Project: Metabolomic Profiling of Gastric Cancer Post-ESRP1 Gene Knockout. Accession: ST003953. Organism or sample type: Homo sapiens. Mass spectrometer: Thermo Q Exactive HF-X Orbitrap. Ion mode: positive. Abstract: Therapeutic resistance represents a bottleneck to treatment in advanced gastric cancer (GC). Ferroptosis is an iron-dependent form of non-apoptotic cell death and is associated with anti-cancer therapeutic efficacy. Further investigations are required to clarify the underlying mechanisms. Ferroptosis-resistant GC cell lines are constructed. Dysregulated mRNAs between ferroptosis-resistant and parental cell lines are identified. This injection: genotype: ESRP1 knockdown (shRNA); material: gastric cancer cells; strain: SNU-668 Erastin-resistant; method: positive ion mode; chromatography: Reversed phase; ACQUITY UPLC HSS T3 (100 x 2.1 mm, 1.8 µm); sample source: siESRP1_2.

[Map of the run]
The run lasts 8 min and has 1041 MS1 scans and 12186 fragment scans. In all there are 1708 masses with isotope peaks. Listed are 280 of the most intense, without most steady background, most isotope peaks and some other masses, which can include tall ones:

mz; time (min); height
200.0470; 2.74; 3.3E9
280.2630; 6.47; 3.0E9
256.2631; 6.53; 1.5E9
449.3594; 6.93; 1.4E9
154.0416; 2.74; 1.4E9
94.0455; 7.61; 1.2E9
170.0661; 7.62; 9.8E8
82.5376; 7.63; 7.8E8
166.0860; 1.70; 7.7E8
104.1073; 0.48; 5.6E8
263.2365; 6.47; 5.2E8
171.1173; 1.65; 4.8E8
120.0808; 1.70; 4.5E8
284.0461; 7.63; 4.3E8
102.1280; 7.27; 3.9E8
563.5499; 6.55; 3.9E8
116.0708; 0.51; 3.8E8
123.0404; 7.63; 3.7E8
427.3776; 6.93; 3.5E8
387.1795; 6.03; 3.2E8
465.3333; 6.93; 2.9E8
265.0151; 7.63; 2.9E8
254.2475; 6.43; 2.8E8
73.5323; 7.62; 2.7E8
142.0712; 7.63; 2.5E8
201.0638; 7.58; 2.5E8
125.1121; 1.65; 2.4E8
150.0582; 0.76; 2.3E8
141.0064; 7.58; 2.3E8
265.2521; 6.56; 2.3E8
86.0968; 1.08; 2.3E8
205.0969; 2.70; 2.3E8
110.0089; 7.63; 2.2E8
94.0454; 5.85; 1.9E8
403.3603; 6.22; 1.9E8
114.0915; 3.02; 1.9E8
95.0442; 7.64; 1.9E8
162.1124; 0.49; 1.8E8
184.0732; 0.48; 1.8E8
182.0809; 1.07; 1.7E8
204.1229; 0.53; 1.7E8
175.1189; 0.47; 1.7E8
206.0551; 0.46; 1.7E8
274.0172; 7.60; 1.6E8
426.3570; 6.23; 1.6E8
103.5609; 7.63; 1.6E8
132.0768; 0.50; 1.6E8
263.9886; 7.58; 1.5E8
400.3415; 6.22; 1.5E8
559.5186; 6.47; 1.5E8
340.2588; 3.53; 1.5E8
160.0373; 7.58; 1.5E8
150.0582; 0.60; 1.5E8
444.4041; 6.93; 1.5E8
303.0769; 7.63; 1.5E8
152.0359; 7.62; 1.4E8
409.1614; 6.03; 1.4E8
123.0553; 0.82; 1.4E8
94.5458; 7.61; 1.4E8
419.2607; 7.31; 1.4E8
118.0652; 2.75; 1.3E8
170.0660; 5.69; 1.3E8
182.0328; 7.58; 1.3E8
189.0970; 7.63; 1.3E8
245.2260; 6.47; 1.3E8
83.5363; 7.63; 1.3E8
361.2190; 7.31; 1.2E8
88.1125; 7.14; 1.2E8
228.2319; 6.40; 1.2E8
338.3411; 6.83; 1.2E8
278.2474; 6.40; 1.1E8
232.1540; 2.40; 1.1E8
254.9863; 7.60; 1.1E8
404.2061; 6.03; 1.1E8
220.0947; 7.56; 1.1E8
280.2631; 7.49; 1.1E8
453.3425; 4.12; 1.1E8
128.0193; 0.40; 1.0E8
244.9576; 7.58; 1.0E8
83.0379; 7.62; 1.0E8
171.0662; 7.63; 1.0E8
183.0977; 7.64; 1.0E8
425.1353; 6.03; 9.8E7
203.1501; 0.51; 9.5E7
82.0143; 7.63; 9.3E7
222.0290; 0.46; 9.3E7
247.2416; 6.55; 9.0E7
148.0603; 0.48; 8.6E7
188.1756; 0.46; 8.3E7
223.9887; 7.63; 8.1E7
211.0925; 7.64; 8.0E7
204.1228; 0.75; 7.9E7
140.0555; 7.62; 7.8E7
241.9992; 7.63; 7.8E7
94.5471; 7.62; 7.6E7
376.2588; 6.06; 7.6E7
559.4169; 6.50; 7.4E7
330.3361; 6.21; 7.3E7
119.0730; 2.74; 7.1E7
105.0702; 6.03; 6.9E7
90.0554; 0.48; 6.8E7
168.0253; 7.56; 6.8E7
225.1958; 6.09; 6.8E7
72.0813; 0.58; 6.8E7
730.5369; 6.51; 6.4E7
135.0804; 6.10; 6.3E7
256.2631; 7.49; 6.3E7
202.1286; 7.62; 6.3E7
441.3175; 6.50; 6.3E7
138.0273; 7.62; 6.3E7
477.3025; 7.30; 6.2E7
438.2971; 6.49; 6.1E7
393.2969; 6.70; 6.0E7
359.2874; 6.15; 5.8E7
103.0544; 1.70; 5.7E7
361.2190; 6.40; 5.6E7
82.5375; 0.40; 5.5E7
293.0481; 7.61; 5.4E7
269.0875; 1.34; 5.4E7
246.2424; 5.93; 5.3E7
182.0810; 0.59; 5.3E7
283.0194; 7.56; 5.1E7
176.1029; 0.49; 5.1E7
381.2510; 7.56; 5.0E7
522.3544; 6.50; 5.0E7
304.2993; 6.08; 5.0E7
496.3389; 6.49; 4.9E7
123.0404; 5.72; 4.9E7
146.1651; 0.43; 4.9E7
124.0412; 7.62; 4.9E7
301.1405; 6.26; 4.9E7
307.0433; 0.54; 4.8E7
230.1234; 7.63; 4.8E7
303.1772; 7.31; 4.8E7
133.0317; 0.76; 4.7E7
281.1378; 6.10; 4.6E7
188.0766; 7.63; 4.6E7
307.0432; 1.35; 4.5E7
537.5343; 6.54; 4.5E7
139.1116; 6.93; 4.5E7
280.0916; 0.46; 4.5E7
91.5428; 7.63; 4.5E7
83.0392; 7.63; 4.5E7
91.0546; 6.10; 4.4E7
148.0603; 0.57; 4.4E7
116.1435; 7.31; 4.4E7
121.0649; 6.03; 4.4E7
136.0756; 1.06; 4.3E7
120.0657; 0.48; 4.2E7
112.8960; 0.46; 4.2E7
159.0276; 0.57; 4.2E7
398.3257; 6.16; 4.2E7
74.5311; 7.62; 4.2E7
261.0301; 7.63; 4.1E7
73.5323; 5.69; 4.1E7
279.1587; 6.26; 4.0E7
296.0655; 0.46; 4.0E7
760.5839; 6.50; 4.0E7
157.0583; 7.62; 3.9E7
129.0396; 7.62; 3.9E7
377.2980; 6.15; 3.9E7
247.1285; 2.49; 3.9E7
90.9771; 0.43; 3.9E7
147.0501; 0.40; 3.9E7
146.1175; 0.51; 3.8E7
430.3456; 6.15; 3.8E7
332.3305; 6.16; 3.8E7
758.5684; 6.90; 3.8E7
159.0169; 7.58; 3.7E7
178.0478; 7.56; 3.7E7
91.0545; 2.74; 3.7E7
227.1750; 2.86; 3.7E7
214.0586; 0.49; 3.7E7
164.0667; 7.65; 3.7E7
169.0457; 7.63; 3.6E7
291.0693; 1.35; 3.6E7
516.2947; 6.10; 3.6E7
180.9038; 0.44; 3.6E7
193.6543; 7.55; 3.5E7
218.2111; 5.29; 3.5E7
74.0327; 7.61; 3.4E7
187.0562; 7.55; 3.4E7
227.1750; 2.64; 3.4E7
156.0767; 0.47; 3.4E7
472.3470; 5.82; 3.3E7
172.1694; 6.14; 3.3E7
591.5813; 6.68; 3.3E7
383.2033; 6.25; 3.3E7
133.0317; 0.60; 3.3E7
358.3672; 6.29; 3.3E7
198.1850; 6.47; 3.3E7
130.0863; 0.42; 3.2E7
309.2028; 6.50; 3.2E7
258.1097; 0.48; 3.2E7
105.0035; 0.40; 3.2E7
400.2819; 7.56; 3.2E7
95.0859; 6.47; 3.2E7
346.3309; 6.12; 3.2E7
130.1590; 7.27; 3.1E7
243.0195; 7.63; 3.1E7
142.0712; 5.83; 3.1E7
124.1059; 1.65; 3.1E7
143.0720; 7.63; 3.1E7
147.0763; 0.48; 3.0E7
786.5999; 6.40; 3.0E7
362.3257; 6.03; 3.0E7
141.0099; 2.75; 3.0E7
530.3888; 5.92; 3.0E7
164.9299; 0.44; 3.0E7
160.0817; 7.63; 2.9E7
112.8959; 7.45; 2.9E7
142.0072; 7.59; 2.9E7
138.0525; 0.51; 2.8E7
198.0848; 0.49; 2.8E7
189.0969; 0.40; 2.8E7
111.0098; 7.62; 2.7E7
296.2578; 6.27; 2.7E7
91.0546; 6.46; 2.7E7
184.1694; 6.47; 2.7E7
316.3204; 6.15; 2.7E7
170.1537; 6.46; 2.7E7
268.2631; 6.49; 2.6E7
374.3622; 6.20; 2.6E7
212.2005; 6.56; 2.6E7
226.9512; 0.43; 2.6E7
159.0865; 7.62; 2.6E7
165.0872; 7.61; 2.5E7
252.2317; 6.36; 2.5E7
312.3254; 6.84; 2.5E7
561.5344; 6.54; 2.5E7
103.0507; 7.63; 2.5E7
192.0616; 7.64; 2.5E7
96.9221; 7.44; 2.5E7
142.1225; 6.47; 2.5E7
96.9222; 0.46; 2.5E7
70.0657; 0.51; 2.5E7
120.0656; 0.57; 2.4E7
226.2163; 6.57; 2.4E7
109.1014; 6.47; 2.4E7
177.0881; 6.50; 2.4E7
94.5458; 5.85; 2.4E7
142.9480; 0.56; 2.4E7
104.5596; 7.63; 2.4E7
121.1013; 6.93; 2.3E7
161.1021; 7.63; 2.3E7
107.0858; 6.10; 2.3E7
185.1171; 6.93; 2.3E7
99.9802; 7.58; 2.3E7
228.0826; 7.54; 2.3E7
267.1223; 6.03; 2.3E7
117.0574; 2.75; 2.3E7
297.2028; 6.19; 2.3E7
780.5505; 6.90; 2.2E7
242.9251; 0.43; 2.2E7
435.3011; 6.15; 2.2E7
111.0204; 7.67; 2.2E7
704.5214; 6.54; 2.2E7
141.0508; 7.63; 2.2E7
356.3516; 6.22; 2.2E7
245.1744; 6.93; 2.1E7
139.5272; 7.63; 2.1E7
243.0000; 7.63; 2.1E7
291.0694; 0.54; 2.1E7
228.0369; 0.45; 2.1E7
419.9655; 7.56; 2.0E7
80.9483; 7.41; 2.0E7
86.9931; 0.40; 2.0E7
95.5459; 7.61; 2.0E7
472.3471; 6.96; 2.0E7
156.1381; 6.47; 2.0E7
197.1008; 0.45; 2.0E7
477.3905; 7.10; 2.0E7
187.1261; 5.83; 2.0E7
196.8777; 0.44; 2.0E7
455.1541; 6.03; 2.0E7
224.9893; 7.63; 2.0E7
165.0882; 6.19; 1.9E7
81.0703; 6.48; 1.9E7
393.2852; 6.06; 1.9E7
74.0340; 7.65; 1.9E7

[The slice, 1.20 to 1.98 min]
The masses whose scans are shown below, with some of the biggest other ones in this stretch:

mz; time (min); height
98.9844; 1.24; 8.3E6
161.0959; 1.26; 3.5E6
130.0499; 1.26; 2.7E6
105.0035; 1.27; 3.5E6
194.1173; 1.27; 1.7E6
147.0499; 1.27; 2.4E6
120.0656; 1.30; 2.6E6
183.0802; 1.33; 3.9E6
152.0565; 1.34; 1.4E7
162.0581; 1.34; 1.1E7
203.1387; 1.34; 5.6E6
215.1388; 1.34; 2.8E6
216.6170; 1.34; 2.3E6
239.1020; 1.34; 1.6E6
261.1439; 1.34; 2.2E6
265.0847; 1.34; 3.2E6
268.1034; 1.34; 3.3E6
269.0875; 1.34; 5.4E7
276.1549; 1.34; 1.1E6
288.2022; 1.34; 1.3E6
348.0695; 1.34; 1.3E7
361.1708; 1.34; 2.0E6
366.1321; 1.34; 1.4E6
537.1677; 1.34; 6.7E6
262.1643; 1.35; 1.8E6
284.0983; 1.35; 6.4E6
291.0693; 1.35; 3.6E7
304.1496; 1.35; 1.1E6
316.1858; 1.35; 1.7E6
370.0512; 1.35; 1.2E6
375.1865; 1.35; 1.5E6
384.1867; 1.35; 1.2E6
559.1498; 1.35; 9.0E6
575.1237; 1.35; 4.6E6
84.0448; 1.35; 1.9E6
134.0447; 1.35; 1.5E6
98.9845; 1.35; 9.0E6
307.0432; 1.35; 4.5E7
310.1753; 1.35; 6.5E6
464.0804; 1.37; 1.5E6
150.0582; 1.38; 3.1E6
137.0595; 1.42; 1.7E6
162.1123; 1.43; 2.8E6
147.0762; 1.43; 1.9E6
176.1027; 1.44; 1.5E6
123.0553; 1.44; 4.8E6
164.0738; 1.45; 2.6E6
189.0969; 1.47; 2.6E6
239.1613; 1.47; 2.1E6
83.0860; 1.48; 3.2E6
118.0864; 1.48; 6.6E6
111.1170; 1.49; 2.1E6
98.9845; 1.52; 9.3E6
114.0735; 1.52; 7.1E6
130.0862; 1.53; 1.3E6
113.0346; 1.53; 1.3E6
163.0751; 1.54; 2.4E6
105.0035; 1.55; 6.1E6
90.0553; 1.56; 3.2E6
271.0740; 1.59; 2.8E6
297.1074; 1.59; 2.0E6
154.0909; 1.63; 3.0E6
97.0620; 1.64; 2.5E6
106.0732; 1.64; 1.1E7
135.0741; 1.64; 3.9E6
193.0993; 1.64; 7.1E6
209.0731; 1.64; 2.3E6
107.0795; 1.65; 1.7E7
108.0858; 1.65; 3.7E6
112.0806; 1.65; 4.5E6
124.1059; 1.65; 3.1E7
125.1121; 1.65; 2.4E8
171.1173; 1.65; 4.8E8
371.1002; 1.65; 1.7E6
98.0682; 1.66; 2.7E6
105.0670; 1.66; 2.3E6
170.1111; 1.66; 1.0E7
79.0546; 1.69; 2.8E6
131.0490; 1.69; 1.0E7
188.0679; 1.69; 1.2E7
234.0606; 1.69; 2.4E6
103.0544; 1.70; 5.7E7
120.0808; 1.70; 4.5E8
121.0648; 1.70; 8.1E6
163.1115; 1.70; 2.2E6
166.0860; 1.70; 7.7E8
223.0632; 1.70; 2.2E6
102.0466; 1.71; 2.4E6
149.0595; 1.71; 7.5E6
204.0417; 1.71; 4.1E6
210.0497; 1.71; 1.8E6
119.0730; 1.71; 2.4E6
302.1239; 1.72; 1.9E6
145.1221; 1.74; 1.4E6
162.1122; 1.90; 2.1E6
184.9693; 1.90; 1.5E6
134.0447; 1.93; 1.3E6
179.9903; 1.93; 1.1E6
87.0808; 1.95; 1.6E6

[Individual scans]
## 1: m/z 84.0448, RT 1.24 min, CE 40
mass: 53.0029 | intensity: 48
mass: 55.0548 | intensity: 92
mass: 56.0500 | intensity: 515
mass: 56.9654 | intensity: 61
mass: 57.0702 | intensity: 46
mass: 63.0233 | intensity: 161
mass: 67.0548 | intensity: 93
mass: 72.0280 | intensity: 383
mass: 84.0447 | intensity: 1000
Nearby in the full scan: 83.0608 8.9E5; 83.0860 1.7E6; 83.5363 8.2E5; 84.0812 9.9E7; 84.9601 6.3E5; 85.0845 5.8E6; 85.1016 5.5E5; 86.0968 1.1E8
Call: C4H6NO+; most likely C4H5NO as [M+H]+. No structure assigned. The spectrum may be mixed.

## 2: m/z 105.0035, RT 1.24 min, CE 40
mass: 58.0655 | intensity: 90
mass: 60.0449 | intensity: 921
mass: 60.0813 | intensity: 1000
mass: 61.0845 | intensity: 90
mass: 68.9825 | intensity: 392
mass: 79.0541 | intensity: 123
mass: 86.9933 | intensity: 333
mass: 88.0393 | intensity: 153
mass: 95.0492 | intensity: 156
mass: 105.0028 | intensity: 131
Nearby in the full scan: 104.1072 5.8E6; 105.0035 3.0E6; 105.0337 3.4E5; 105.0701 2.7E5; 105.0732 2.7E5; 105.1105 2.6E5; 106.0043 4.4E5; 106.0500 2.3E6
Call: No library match. No confident formula. Mass differences fit H2O to 86.9933, 2 H2O to 68.9825.

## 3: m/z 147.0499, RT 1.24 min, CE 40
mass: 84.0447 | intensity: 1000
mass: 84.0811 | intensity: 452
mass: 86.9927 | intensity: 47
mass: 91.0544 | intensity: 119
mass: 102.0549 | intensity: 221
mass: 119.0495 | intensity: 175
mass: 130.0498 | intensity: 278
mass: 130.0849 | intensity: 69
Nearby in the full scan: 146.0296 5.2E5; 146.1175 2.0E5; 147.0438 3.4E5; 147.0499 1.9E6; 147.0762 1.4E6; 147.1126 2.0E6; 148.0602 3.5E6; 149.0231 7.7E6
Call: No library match. No confident formula. The spectrum may be mixed.

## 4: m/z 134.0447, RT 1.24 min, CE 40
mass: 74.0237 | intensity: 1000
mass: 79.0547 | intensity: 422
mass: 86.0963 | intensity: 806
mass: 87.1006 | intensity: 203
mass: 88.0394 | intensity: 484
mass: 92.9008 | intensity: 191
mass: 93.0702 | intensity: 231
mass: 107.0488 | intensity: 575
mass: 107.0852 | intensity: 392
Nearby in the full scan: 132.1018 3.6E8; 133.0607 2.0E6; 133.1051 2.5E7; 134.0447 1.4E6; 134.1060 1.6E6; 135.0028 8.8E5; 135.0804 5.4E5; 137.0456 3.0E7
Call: C4H7NO4, seen as [M+H]+; assigned to Aspartic acid, NC(CC(=O)O)C(=O)O. Some main peaks are unassigned, so the spectrum may be mixed. The spectrum may be mixed.

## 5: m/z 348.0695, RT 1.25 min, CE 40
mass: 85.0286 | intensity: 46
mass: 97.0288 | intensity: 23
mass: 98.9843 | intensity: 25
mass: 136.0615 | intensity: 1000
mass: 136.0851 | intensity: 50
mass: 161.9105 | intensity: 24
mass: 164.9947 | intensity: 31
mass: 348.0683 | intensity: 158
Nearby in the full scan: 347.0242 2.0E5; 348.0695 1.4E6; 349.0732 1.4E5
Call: [M+H]+ of C10H14N5O7P, probably adenosine 5'-monophosphate, Nc1ncnc2c1ncn2C1OC(COP(=O)(O)O)C(O)C1O. Estimated probability 0.78.
Peaks: 85.0286 C4H5O2+ | 348.0683 C10H15N5O7P+ (precursor)
Structure candidates for C10H14N5O7P [M+H]+, most likely first: adenosine 5'-monophosphate, Nc1ncnc2c1ncn2C1OC(COP(=O)(O)O)C(O)C1O 78% | 2'-Adenylic acid, Nc1ncnc2c1ncn2C1OC(CO)C(O)C1OP(=O)(O)O 5% | 3'-AMP, Nc1ncnc2c1ncn2C1OC(CO)C(OP(=O)(O)O)C1O 4% | 7-(5-O-phosphono-ribofuranosyl)-7H-purin-2-amine, N=c1nc2ncn(C3OC(COP(=O)(O)O)C(O)C3O)c2c[nH]1 3% | something else 10%

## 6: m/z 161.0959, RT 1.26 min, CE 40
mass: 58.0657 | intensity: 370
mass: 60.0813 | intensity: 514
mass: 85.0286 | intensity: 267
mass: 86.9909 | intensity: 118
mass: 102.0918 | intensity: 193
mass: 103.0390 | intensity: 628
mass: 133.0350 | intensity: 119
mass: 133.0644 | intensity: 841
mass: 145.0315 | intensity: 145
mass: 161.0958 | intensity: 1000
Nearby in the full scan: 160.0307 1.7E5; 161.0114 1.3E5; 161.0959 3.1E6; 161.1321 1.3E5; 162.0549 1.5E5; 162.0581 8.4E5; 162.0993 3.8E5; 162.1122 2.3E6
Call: Best ion formula, uncertain: C11H13O+. Some main peaks are unassigned, so the spectrum may be mixed.

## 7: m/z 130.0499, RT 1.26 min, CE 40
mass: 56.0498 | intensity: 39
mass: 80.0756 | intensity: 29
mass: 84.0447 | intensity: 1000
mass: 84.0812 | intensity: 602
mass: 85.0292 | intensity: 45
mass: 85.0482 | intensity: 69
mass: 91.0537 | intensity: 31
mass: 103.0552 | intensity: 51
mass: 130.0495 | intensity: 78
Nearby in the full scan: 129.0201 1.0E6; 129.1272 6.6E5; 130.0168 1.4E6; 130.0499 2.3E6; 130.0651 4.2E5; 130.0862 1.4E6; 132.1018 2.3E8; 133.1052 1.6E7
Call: Tentatively Pyroglutamic acid, O=C1CCC(C(=O)O)N1 (C5H7NO3, [M+H]+). Estimated probability 0.68. The spectrum may be mixed.
Peaks: 84.0447 C4H6NO+ (loss of CH2O2) | 85.0292 C4H5O2+ (loss of CH3NO) | 130.0495 C5H8NO3+ (precursor)
Structure candidates, most likely first: Pyroglutamic acid, O=C1CCC(C(=O)O)N1 as [M+H]+ 68% | glutamic acid, NC(CCC(=O)O)C(=O)O as [M+H-H2O]+ 9% | something else 23%

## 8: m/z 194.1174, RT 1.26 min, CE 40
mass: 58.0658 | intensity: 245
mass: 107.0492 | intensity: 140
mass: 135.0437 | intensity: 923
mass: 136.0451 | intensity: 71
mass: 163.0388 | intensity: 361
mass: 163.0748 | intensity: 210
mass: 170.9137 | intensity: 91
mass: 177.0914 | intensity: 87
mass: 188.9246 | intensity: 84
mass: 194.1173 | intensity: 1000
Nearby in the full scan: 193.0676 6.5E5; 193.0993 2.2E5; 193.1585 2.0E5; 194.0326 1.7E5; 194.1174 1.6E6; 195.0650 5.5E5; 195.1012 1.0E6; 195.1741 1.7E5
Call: C11H16NO2+; most likely C11H15NO2 as [M+H]+. No structure assigned. Estimated probability 0.78.
Peaks: 58.0658 C3H8N+ | 107.0492 C7H7O+ (loss of C4H9NO) | 135.0437 C8H7O2+ (loss of C3H9N) | 163.0748 C10H11O2+ (loss of CH5N) | 177.0914 C11H13O2+ (loss of NH3) | 194.1173 C11H16NO2+ (precursor)
Structure candidates for C11H15NO2 [M+H]+, most likely first: 3,4-Methylenedioxy-N-methylamphetamine (MDMA), CNC(C)Cc1ccc2c(c1)OCO2 12% | n-methylsalsolinol, CC1c2cc(O)c(O)cc2CCN1C 5% | 4-[2-(methylamino)propyl]benzoic acid, CNC(C)Cc1ccc(C(=O)O)cc1 4% | something else 79%

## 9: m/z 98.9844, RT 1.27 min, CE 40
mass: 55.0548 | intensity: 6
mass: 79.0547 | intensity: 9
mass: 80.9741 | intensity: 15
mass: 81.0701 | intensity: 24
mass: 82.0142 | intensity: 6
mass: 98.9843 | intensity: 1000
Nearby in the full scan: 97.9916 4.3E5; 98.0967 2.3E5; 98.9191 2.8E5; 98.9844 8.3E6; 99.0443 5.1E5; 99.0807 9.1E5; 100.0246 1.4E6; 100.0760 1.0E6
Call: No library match. No confident formula. Mass differences fit H2O to 80.9741.

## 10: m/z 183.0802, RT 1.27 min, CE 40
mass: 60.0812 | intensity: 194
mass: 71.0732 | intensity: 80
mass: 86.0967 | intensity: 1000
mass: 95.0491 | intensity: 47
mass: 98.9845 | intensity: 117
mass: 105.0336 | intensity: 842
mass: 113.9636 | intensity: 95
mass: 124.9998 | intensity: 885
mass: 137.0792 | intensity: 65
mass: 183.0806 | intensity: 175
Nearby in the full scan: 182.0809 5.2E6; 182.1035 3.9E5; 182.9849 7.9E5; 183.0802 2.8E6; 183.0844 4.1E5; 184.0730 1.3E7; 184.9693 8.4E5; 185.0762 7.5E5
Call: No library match. No confident formula. Mass differences fit C6H6 to 105.0336. Small ions: 86.0967 C5H12N+, 60.0812 C3H10N+. Possible markers: 86.0967 (leucine or isoleucine immonium).

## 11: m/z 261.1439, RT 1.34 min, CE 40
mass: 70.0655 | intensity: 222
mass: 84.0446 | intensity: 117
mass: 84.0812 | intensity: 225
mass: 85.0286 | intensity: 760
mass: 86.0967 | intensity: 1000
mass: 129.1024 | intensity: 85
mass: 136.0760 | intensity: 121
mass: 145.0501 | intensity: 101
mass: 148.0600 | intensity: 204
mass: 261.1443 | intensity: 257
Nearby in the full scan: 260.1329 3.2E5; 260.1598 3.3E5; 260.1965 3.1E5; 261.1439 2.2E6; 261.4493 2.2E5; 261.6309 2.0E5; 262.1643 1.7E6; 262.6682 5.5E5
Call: Best ion formula, uncertain: C11H21N2O5+. This spectrum alone may not be enough to confirm it. Estimated probability 0.80.
Peaks: 70.0655 C4H8N+ | 84.0446 C4H6NO+ | 84.0812 C5H10N+ | 85.0286 C4H5O2+ | 86.0967 C5H12N+ | 129.1024 C6H13N2O+ | 136.0760 C8H10NO+ | 145.0501 C6H9O4+ | 148.0600 C5H10NO4+ | 261.1443 C11H21N2O5+ (precursor)
Structure candidates for C11H20N2O5 [M+H]+, most likely first: gamma-Glutamylleucine, CC(C)CC(NC(=O)CCC(N)C(=O)O)C(=O)O 10% | gamma-Glu-Ile, CCC(C)C(NC(=O)CCC(N)C(=O)O)C(=O)O 5% | something else 85%

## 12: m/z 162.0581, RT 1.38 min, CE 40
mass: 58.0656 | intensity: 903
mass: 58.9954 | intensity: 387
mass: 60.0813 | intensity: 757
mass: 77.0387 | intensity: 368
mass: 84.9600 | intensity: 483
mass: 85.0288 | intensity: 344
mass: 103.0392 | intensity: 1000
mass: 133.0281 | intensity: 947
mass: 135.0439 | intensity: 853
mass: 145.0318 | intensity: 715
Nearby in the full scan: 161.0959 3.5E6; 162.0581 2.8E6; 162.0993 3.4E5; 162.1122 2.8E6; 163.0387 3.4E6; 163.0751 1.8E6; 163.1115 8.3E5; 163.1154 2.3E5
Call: Best ion formula, uncertain: C6H12NO2S+. Estimated probability 0.65. The spectrum may be mixed.
Peaks: 58.0656 C3H8N+ | 58.9954 C2H3S+ | 60.0813 C3H10N+ | 77.0387 C6H5+ | 85.0288 C4H5O2+ (loss of C2H7NS) | 145.0318 C6H9O2S+ (loss of NH3)
Structure candidates for C6H11NO2S [M+H]+, most likely first: CC1(C)NC(C(=O)O)CS1 15% | S-1-Propenyl-cysteine, CC=CSCC(N)C(=O)O 6% | 2-ethyl-1,3-thiazolidine-4-carboxylic acid, CCC1NC(C(=O)O)CS1 5% | something else 74%

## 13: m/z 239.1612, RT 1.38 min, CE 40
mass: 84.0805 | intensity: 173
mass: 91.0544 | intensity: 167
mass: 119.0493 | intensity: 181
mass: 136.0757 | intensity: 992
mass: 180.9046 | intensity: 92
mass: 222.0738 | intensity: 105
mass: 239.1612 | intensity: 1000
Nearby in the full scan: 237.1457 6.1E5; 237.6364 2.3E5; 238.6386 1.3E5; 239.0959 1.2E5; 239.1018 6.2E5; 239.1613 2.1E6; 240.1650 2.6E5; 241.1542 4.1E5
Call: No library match. No confident formula.

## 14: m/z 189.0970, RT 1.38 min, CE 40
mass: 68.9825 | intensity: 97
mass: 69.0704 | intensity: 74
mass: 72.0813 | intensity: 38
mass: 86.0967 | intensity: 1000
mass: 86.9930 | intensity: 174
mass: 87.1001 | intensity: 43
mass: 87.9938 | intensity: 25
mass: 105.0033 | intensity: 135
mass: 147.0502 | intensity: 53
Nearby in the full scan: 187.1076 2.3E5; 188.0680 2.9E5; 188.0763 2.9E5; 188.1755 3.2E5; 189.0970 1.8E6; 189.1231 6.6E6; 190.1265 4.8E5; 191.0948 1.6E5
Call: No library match. No confident formula. The spectrum may be mixed.

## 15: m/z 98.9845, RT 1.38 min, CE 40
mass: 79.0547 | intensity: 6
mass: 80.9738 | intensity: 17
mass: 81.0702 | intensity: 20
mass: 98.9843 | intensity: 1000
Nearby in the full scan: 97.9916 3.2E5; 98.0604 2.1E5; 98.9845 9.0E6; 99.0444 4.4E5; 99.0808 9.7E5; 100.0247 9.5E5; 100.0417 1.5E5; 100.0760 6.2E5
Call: The ion is H4O4P+. Possibly formed in the source.

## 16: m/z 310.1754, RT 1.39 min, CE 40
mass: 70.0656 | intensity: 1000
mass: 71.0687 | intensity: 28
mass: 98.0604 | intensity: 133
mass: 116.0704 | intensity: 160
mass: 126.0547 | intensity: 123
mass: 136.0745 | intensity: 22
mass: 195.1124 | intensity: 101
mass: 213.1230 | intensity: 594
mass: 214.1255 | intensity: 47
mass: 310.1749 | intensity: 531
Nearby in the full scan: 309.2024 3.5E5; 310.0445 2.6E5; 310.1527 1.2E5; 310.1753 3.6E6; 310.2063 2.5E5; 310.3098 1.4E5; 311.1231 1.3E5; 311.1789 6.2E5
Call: Likely Pro-Pro-Pro, O=C(O)C1CCCN1C(=O)C1CCCN1C(=O)C1CCCN1 or a close isomer (C15H23N3O4, [M+H]+). Estimated probability 0.79. Likely class: Polypeptides.
Peaks: 70.0656 C4H8N+ | 98.0604 C5H8NO+ | 116.0704 C5H10NO2+ | 126.0547 C6H8NO2+ | 195.1124 C10H15N2O2+ | 213.1230 C10H17N2O3+ (loss of C5H7NO) | 310.1749 C15H24N3O4+ (precursor)

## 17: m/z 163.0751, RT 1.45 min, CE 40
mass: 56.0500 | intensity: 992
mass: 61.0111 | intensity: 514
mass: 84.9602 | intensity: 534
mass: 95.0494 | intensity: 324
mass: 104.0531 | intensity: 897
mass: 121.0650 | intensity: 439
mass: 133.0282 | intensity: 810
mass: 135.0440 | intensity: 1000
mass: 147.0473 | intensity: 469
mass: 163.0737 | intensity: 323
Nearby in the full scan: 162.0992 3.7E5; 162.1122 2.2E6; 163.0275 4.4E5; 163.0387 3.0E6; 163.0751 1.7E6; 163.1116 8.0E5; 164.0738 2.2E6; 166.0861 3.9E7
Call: The ion is C10H11O2+. The spectrum may be mixed.

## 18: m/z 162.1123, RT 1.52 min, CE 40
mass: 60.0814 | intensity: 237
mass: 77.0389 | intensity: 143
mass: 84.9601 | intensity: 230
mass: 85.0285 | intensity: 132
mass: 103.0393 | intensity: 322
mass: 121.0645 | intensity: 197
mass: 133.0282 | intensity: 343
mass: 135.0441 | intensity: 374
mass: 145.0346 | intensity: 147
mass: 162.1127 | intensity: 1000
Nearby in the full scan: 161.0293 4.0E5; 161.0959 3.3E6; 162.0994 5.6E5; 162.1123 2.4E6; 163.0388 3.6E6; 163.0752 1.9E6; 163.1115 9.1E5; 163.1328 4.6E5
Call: The ion is C7H16NO3+.

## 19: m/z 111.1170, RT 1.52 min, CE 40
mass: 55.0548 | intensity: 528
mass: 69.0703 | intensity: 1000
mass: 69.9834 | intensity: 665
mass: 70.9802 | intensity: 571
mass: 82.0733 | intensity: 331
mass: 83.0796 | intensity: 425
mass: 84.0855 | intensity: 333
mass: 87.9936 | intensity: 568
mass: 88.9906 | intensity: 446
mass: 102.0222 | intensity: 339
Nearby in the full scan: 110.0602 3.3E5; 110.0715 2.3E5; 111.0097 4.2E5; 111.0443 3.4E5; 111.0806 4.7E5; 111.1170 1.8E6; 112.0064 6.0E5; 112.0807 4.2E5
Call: The ion is C8H15+. Possibly formed in the source. Some main peaks are unassigned, so the spectrum may be mixed. The spectrum may be mixed.

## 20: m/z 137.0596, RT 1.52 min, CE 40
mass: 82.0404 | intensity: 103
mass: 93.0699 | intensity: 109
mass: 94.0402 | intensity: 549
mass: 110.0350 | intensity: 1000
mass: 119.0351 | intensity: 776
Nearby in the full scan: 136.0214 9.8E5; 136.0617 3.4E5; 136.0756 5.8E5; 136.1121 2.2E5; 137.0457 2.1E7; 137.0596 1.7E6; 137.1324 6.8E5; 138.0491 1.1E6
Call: C8H9O2+; most likely C8H8O2 as [M+H]+. No structure assigned. The spectrum may be mixed.

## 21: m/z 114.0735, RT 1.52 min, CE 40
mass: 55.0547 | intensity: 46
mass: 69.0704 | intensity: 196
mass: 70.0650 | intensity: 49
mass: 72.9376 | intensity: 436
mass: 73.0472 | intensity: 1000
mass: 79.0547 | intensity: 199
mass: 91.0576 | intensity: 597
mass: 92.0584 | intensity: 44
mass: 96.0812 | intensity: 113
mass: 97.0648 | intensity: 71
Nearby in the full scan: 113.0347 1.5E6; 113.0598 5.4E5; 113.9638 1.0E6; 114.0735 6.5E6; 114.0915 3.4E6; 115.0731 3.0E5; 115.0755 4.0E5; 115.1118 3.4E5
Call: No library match. No confident formula.

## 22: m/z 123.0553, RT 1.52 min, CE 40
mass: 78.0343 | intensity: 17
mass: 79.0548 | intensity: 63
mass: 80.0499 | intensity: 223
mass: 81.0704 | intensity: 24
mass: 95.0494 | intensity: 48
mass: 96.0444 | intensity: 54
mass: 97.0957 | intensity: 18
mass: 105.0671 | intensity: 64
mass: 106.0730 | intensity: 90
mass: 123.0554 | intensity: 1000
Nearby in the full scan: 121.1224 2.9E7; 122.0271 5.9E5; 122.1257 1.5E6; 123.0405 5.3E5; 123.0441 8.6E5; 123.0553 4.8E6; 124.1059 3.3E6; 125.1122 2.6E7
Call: [M+H]+ of C6H6N2O, probably Nicotinamide, NC(=O)c1cccnc1.

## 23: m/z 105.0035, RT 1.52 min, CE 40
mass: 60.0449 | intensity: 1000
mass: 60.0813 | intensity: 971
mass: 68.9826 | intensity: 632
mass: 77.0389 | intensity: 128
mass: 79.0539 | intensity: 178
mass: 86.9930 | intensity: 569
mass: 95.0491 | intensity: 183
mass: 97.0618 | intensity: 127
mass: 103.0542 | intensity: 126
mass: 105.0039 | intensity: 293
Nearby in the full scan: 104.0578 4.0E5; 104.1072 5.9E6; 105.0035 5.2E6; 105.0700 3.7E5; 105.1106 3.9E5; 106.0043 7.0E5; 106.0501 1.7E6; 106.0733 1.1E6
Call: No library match. No confident formula. Mass differences fit H2O to 86.9930, 2 H2O to 68.9826.

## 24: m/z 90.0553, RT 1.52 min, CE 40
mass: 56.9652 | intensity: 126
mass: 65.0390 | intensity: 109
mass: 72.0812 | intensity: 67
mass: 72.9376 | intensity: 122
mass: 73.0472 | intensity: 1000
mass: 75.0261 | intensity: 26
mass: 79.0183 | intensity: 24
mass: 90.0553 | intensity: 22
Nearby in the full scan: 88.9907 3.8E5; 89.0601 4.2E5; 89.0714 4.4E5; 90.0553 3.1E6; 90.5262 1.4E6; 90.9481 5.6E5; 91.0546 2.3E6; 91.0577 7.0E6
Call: Reads as siloxane background ion. Estimated probability 0.95.

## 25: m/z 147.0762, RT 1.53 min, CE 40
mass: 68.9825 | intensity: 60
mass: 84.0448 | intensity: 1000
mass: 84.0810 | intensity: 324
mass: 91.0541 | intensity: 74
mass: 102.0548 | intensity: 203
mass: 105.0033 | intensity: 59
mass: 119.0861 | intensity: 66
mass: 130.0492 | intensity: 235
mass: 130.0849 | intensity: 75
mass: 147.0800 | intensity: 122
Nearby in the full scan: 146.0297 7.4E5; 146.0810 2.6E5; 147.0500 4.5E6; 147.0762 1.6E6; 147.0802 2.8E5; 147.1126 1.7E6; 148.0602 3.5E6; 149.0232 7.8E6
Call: Tentatively Glutamine, NC(=O)CCC(N)C(=O)O (C5H10N2O3, [M+H]+). Estimated probability 0.53. The spectrum may be mixed.
Peaks: 84.0448 C4H6NO+ (loss of CH5NO2) | 102.0548 C4H8NO2+ (loss of CH3NO) | 130.0492 C5H8NO3+ (loss of NH3)
Structure candidates for C5H10N2O3 [M+H]+, most likely first: Glutamine, NC(=O)CCC(N)C(=O)O 53% | something else 47%

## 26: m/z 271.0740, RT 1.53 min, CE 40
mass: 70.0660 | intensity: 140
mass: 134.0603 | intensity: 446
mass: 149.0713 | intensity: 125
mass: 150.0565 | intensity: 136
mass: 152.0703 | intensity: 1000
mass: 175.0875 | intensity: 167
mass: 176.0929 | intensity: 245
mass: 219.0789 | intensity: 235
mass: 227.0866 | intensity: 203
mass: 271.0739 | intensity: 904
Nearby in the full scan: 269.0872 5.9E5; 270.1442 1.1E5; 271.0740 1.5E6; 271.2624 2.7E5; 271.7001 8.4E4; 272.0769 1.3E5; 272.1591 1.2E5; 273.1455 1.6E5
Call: Best ion formula, uncertain: C11H15N2O4S+. A better scan would help confirm this. Estimated probability 0.75.
Peaks: 70.0660 C4H8N+ | 134.0603 C8H8NO+ | 149.0713 C8H9N2O+ | 152.0703 C8H10NO2+ | 175.0875 C10H11N2O+ (loss of CH4O3S) | 271.0739 C11H15N2O4S+ (precursor)
Structure candidates for C11H14N2O4S [M+H]+, most likely first: Cc1ncc(CO)c(C2NC(C(=O)O)CS2)c1O 25% | Cc1ncc(CO)c(C=NC(CS)C(=O)O)c1O (in silico) 3% | something else 72%

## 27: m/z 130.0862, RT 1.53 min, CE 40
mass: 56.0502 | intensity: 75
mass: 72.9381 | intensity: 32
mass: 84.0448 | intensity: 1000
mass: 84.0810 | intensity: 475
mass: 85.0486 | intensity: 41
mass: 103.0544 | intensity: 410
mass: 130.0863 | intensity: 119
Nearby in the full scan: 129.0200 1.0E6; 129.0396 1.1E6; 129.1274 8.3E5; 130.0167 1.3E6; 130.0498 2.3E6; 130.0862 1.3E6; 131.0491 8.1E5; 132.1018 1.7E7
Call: Tentatively Pipecolic acid, O=C(O)C1CCCCN1 (C6H11NO2, [M+H]+). Estimated probability 0.67. The spectrum may be mixed.
Peaks: 56.0502 C3H6N+ (loss of C3H6O2) | 84.0448 C4H6NO+ (loss of C2H6O) | 84.0810 C5H10N+ (loss of CH2O2) | 130.0863 C6H12NO2+ (precursor)
Structure candidates for C6H11NO2 [M+H]+, most likely first: Pipecolic acid, O=C(O)C1CCCCN1 67% | something else 33%

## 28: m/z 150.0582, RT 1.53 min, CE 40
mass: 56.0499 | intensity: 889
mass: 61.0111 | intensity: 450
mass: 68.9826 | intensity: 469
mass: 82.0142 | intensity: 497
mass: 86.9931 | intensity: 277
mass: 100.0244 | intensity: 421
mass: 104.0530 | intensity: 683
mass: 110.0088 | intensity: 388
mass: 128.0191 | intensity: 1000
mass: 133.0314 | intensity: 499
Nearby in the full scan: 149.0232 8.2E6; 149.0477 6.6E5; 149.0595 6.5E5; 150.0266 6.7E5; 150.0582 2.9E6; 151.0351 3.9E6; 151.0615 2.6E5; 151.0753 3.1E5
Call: The ion is C5H12NO2S+.

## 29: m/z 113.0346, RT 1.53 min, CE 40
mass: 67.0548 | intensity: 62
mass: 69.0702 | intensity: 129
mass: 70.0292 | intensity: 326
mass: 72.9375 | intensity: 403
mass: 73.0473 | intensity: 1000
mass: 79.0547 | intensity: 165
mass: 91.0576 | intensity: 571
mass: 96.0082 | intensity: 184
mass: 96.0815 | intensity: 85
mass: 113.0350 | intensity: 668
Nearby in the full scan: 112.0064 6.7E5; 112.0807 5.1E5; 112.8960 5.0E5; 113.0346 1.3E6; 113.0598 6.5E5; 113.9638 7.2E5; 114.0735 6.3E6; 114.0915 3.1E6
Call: The ion is C4H5N2O2+. Some main peaks are unassigned, so the spectrum may be mixed. The spectrum may be mixed.

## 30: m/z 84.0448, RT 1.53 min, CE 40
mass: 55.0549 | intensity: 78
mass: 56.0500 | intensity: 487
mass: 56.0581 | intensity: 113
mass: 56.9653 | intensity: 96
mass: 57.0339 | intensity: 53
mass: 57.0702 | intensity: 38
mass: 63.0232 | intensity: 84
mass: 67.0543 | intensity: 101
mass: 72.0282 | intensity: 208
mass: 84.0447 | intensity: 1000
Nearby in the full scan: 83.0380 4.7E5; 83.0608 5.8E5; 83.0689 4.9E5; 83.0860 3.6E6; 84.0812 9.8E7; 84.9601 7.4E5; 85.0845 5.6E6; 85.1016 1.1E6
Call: C4H6NO+; most likely C4H5NO as [M+H]+. No structure assigned. The spectrum may be mixed.

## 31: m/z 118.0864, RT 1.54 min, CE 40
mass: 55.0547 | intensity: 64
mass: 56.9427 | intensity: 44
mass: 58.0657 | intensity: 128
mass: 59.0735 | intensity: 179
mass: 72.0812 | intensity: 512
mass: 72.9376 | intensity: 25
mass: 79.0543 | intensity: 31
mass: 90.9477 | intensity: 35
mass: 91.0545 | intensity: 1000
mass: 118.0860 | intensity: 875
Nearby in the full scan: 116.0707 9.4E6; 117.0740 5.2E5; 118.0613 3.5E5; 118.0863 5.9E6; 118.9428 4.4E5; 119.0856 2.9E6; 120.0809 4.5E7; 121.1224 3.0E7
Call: The ion is C5H12NO2+.

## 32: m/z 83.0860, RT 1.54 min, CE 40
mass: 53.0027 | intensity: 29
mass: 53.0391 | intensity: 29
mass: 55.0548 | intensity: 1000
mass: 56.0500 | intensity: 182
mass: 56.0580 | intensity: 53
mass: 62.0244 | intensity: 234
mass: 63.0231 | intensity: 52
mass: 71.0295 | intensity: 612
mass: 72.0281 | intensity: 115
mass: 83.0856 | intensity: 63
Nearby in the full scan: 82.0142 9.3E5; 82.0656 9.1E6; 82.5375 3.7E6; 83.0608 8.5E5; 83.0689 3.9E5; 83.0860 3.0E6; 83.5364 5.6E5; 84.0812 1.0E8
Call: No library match. No confident formula. Mass differences fit C2H4 to 55.0548. Small ions: 55.0548 C4H7+. The spectrum may be mixed.

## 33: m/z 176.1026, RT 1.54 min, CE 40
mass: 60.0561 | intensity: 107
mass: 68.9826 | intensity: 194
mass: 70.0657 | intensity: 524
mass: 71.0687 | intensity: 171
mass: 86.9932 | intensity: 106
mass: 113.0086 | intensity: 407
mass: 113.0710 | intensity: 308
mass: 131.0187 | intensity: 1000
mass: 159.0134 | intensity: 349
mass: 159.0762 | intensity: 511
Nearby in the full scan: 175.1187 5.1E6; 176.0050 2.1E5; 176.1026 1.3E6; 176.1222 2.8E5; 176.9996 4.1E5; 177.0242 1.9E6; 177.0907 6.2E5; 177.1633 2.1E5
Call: C6H13N3O3, seen as [M+H]+; assigned to Citrulline, NC(=O)NCCCC(N)C(=O)O. Some main peaks are unassigned, so the spectrum may be mixed.

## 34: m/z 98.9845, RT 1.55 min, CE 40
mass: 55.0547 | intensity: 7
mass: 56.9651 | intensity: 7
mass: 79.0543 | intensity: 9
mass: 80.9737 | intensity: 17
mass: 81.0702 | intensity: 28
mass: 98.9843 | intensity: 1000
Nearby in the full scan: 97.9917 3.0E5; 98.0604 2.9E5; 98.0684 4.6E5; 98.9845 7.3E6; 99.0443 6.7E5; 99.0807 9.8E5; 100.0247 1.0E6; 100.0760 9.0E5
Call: The ion is H4O4P+. Possibly formed in the source.

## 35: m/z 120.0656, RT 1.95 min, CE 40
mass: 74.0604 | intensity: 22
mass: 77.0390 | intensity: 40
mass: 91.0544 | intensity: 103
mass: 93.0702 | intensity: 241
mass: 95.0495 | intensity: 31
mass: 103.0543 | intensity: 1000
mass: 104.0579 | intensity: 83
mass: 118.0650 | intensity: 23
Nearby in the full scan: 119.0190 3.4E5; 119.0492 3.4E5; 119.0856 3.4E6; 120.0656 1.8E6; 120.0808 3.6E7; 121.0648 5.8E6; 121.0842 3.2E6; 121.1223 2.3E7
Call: The ion is C4H10NO3+. The spectrum may be mixed.

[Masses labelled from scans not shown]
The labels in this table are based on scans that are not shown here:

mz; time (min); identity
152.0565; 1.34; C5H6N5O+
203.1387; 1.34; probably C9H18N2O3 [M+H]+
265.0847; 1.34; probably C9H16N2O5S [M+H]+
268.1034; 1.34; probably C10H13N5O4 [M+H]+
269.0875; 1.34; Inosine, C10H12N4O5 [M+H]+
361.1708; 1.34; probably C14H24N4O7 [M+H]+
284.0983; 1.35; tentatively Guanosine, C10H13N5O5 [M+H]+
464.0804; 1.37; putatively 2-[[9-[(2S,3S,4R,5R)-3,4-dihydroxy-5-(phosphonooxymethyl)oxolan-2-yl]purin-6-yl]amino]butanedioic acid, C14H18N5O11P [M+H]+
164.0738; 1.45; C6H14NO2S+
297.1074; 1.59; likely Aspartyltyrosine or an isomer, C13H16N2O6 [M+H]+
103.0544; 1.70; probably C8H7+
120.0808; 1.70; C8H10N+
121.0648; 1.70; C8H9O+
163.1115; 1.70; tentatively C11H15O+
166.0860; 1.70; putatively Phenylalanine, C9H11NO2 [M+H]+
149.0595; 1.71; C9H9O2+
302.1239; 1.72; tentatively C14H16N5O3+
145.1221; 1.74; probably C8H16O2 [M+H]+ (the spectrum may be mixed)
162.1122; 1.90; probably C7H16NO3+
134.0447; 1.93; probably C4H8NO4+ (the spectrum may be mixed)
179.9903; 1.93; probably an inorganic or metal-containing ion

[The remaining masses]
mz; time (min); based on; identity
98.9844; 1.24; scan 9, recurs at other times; not assigned (perhaps background, or a peak's tail)
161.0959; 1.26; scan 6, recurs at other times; tentatively C11H13O+ (the spectrum may be mixed) (perhaps background, or a peak's tail)
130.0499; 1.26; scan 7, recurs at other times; tentatively Pyroglutamic acid, C5H7NO3 [M+H]+ (the spectrum may be mixed) (perhaps background, or a peak's tail)
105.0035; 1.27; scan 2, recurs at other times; not assigned (perhaps background, or a peak's tail)
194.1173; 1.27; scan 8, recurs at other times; probably C11H15NO2 [M+H]+ (perhaps background, or a peak's tail)
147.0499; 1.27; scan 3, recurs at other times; not assigned (perhaps background, or a peak's tail)
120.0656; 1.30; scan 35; probably C4H10NO3+ (the spectrum may be mixed)
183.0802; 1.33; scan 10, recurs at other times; not assigned (perhaps background, or a peak's tail)
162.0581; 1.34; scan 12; tentatively C6H12NO2S+ (the spectrum may be mixed)
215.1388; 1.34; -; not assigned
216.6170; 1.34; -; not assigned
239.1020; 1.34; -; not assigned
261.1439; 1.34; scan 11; tentatively C11H21N2O5+
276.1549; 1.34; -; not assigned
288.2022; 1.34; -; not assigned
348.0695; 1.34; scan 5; likely adenosine 5'-monophosphate, C10H14N5O7P [M+H]+
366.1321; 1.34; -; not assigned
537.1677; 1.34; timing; probably [2M+H]+ of the molecule that gives 269.0875 (Inosine)
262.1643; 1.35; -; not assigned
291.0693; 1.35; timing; probably [M+Na]+ of the molecule that gives 269.0875 (Inosine)
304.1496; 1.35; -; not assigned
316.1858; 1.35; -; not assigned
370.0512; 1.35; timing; probably [M+Na]+ of the molecule that gives 348.0695 (likely adenosine 5'-monophosphate)
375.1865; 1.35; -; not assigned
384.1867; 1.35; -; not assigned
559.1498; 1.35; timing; probably [2M+Na]+ of the molecule that gives 269.0875 (Inosine)
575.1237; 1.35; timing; probably [2M+K]+ of the molecule that gives 269.0875 (Inosine)
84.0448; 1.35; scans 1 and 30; probably C4H5NO [M+H]+ (the spectrum may be mixed)
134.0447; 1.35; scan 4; likely Aspartic acid, C4H7NO4 [M+H]+ (the spectrum may be mixed)
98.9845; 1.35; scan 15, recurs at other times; probably H4O4P+ (perhaps background, or a peak's tail)
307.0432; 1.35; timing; probably [M+K]+ of the molecule that gives 269.0875 (Inosine)
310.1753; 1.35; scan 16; likely Pro-Pro-Pro or an isomer, C15H23N3O4 [M+H]+
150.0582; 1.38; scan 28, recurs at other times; probably C5H12NO2S+ (perhaps background, or a peak's tail)
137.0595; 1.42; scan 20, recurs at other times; probably C8H8O2 [M+H]+ (the spectrum may be mixed) (perhaps background, or a peak's tail)
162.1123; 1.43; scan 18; probably C7H16NO3+
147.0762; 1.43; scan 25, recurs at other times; tentatively Glutamine, C5H10N2O3 [M+H]+ (the spectrum may be mixed) (perhaps background, or a peak's tail)
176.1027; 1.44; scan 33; likely Citrulline, C6H13N3O3 [M+H]+ (the spectrum may be mixed)
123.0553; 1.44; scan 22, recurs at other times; likely Nicotinamide, C6H6N2O [M+H]+ (perhaps background, or a peak's tail)
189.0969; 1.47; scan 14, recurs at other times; not assigned (perhaps background, or a peak's tail)
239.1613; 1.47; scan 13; not assigned
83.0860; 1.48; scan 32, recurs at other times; not assigned (perhaps background, or a peak's tail)
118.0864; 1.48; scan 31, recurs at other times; probably C5H12NO2+ (perhaps background, or a peak's tail)
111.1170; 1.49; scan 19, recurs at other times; probably C8H15+ (the spectrum may be mixed) (perhaps background, or a peak's tail)
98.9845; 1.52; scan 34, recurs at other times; probably H4O4P+ (perhaps background, or a peak's tail)
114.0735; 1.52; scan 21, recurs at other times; not assigned (perhaps background, or a peak's tail)
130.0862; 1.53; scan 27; tentatively Pipecolic acid, C6H11NO2 [M+H]+ (the spectrum may be mixed)
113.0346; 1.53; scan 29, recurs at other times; probably C4H5N2O2+ (the spectrum may be mixed) (perhaps background, or a peak's tail)
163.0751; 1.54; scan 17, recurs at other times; probably C10H11O2+ (the spectrum may be mixed) (perhaps background, or a peak's tail)
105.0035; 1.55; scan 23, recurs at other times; not assigned (perhaps background, or a peak's tail)
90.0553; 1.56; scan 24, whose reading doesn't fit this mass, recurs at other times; not assigned (perhaps background, or a peak's tail)
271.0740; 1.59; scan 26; tentatively C11H15N2O4S+
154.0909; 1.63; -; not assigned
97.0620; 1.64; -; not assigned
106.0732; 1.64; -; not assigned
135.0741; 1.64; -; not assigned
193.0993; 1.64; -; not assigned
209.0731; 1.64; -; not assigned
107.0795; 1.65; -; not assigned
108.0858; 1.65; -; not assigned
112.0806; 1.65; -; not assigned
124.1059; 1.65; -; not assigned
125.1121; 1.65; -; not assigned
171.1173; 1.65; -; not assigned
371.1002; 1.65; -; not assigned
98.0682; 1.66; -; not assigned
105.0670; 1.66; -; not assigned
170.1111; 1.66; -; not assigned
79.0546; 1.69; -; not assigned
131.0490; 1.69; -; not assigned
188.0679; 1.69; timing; probably [M+Na]+ of the molecule that gives 166.0860 (putatively Phenylalanine)
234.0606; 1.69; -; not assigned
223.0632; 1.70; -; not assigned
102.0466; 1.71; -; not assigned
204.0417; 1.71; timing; probably [M+K]+ of the molecule that gives 166.0860 (putatively Phenylalanine)
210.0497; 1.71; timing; probably [M+2Na-H]+ of the molecule that gives 166.0860 (putatively Phenylalanine)
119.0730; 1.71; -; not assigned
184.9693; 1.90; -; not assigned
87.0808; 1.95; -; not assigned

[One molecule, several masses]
- At 1.34 min, 2 masses probably come from one molecule, likely adenosine 5'-monophosphate (C10H14N5O7P): 348.0695 [M+H]+ and 370.0512 [M+Na]+.
- At 1.34 min, 6 masses probably come from one molecule, Inosine (C10H12N4O5): 269.0875 [M+H]+, 291.0693 [M+Na]+, 307.0432 [M+K]+, 537.1677 [2M+H]+, 559.1498 [2M+Na]+ and 575.1237 [2M+K]+.
- At 1.70 min, 4 masses probably come from one molecule, putatively Phenylalanine (C9H11NO2): 166.0860 [M+H]+, 188.0679 [M+Na]+, 204.0417 [M+K]+ and 210.0497 [M+2Na-H]+.